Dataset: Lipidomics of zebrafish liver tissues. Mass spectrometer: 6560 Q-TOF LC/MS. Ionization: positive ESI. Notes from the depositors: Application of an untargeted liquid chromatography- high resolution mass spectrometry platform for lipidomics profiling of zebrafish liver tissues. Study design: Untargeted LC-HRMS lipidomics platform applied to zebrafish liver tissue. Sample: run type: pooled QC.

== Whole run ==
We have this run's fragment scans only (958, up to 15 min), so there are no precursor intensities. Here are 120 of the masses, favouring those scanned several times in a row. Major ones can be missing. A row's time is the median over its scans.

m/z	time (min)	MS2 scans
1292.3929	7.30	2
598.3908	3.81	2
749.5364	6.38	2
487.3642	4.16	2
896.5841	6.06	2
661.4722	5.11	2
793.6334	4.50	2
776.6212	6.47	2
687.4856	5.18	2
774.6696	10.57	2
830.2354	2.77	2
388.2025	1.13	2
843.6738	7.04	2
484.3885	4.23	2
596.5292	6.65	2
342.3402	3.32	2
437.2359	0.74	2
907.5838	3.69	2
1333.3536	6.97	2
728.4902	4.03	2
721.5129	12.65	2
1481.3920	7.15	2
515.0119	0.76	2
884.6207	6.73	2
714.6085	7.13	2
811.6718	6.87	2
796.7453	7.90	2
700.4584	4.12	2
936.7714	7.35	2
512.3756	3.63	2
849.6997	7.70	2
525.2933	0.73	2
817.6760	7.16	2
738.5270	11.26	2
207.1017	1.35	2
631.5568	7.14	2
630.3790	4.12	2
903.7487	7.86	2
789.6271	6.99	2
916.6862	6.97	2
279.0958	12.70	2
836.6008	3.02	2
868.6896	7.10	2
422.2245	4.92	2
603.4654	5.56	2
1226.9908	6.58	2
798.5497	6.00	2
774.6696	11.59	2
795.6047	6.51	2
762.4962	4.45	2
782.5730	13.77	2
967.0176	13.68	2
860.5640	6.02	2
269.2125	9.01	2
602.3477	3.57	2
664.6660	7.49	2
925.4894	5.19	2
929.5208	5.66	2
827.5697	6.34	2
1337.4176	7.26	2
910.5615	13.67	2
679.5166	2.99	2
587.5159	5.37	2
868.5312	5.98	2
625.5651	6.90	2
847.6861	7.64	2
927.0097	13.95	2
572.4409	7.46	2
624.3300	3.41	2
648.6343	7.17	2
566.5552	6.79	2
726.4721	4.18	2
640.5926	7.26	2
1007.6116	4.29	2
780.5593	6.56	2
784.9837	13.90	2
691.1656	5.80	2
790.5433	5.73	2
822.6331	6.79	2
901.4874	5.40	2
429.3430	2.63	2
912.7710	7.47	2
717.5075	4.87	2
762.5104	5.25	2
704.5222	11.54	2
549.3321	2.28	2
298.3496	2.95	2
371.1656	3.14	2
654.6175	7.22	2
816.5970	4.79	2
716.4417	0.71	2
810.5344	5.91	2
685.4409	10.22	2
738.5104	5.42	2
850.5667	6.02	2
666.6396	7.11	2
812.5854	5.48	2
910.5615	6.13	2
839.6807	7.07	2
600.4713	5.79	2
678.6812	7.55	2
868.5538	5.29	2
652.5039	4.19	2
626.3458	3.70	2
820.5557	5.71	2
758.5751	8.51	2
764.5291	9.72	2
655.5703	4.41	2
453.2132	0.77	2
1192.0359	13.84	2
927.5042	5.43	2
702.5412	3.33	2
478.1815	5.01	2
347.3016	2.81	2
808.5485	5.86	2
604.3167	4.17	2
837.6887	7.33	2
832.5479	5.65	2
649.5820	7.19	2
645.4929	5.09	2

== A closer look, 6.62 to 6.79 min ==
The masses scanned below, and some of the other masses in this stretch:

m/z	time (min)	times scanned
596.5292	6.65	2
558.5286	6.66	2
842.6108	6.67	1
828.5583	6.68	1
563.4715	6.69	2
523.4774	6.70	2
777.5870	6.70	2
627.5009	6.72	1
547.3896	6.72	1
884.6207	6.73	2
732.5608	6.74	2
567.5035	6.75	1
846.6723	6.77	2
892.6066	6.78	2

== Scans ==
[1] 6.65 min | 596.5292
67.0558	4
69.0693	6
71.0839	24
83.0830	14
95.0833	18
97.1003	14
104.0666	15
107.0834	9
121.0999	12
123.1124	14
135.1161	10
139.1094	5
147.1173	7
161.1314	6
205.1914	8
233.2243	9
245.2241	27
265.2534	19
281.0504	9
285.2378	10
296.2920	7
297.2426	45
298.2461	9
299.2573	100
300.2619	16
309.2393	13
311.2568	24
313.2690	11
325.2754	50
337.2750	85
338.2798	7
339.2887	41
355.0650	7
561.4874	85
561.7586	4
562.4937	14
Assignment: Ion formula C36H70NO5+; adduct and structure open. Estimated probability 0.99.
Peak assignments: m/z 69.0693 C5H9+; m/z 97.1003 C7H13+; m/z 135.1161 C10H15+; m/z 147.1173 C11H15+; m/z 161.1314 C12H17+; m/z 265.2534 C18H33O+; m/z 297.2426 C18H33O3+; m/z 299.2573 C18H35O3+; m/z 311.2568 C19H35O3+; m/z 337.2750 C21H37O3+; m/z 339.2887 C21H39O3+; m/z 561.4874 C36H65O4+ (loss of H2O + NH3)

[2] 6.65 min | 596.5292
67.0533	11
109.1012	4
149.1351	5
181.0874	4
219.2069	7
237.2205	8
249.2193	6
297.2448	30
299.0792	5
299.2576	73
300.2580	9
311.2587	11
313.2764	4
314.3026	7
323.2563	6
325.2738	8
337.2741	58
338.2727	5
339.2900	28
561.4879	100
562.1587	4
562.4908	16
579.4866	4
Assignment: Ion formula C36H70NO5+; adduct and structure open. Estimated probability 1.00.
Peak assignments: m/z 67.0533 C5H7+; m/z 109.1012 C8H13+; m/z 237.2205 C16H29O+; m/z 297.2448 C21H31N+•; m/z 299.2576 C18H35O3+; m/z 311.2587 C19H35O3+; m/z 323.2563 C20H35O3+; m/z 325.2738 C20H37O3+; m/z 337.2741 C21H37O3+; m/z 339.2900 C21H39O3+; m/z 561.4879 C36H65O4+ (loss of H2O + NH3)

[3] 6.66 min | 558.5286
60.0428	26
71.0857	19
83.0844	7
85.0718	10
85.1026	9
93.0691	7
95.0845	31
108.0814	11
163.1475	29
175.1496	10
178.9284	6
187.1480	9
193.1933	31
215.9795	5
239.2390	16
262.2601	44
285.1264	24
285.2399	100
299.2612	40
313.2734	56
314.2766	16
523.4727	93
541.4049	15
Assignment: Small ions: 163.1475 C12H19+, 108.0814 C7H10N+, 93.0691 C7H9+, 83.0844 C6H11+, 71.0857 C5H11+. No formula scored well. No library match.

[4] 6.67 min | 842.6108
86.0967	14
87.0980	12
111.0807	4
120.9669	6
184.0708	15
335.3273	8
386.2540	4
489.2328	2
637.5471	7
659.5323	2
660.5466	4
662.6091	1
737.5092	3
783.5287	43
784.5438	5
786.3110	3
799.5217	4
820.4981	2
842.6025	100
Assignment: Probably PC O-40:6, C48H86NO7P, as [M+Na]+. Estimated probability 0.74.
Peak assignments: m/z 86.0967 C5H12N+; m/z 111.0807 C7H11O+; m/z 335.3273 C21H44NaO+; m/z 783.5287 C45H77NaO7P+ (loss of C3H9N); m/z 842.6025 precursor

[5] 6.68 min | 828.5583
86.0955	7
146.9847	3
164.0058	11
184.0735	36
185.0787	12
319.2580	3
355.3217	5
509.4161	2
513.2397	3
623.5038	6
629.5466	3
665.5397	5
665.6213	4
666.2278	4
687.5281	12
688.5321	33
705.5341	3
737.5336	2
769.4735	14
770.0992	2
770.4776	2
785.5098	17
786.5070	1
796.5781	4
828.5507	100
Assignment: Tentative composition C46H80NNaO8P+. Estimated probability 0.74. Class: Glycerophospholipids.
Peak assignments: m/z 86.0955 C5H12N+; m/z 146.9847 C4H4O4P+; m/z 355.3217 C22H43O3+; m/z 513.2397 C27H39NaO6P+; m/z 688.5321 C45H70NO4+; m/z 705.5341 C44H75NaO3P+; m/z 769.4735 C43H71NaO8P+ (loss of C3H9N); m/z 785.5098 C44H75NaO8P+ (loss of C2H5N); m/z 828.5507 precursor

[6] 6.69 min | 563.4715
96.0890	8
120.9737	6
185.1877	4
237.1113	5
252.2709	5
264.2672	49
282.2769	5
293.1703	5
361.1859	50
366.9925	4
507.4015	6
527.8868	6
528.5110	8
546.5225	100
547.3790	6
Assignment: Tentative composition C33H64NaO5+. This ion alone may not settle the call.

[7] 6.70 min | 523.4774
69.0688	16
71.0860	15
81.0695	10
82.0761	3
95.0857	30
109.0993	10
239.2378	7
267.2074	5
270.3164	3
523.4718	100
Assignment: Tentative composition C33H63O4+.
Peak assignments: m/z 69.0688 C5H9+; m/z 71.0860 C5H11+; m/z 81.0695 C6H9+; m/z 95.0857 C7H11+; m/z 239.2378 C16H31O+; m/z 523.4718 precursor

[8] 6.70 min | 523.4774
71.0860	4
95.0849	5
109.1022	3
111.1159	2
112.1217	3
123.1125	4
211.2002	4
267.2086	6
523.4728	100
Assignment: Ion formula C33H63O4+; adduct and structure open. A better scan would help confirm this.

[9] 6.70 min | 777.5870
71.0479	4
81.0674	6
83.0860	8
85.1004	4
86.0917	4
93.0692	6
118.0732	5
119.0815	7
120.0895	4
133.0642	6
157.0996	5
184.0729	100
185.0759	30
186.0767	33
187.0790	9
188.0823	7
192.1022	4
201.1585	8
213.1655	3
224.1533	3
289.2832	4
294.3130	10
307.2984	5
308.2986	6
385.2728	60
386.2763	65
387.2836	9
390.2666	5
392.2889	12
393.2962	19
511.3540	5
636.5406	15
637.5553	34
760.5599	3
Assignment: Small ions: 93.0692 C7H9+, 83.0860 C6H11+. No formula scored well. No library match.

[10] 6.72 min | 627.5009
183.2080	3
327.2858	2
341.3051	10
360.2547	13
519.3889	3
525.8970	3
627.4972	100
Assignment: Ion formula C38H68NaO5+; adduct and structure open. This ion alone may not settle the call.

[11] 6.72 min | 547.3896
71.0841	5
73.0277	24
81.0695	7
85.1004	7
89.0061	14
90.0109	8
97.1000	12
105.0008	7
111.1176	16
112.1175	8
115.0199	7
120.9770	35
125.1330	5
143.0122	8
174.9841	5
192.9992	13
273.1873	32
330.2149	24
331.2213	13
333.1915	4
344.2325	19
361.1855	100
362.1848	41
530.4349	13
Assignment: Ion C30H59O4S2+, likely [M+H]+ of C30H58O4S2; structure open. Estimated probability 0.76.
Ranked candidates for C30H58O4S2 [M+H]+: CCCCCCCCCCCCOC(=O)CCSSCCC(=O)OCCCCCCCCCCCC (29%); other (71%)
Peak assignments: m/z 73.0277 C3H5O2+; m/z 81.0695 C6H9+; m/z 85.1004 C6H13+; m/z 89.0061 C3H5OS+; m/z 97.1000 C7H13+; m/z 105.0008 C3H5O2S+; m/z 111.1176 C8H15+; m/z 120.9770 C3H5OS2+; m/z 125.1330 C9H17+; m/z 192.9992 C6H9O3S2+; m/z 273.1873 C15H29O2S+; m/z 333.1915 C17H33O2S2+; m/z 361.1855 C18H33O3S2+

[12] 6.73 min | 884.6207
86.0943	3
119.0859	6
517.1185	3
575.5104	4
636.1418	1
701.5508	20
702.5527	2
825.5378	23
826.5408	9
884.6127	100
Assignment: Tentative composition C50H88NNaO8P+. Estimated probability 0.63. Class: Glycerophospholipids.
Peak assignments: m/z 119.0859 C9H11+; m/z 825.5378 C47H79NaO8P+ (loss of C3H9N); m/z 884.6127 precursor

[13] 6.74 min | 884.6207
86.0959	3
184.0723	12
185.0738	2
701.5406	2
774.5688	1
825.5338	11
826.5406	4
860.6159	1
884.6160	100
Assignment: Ion formula C50H88NNaO8P+; adduct and structure open.

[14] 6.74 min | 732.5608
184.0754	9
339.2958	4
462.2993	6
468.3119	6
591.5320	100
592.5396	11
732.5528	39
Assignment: Lipid: PE 35:1 (C40H78NO8P, [M+H]+).
Peak assignments: m/z 462.2993 C23H45NO6P+; m/z 591.5320 C38H71O4+; m/z 592.5396 C34H75NO4P+; m/z 732.5528 precursor

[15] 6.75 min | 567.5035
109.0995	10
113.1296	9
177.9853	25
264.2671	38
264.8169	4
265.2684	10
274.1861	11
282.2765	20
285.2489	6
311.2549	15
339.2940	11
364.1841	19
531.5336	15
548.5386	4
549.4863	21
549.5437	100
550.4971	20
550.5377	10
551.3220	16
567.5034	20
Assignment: Tentative composition C35H67O5+. Some main peaks are unassigned, so the spectrum may be mixed.

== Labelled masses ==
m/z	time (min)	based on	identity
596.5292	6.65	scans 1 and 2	C36H70NO5+
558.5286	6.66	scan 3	not assigned
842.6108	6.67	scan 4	likely PC O-40:6, C48H86NO7P [M+Na]+
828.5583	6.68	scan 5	tentatively C46H80NNaO8P+
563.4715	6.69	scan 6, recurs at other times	tentatively C33H64NaO5+ (perhaps background, or a peak's tail)
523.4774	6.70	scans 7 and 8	tentatively C33H63O4+
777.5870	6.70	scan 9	not assigned
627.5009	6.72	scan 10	probably C38H68NaO5+
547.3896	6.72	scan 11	probably C30H58O4S2 [M+H]+
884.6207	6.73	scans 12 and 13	tentatively C50H88NNaO8P+
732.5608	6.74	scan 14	PE 35:1, C40H78NO8P [M+H]+
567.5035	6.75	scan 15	tentatively C35H67O5+ (the spectrum may be mixed)
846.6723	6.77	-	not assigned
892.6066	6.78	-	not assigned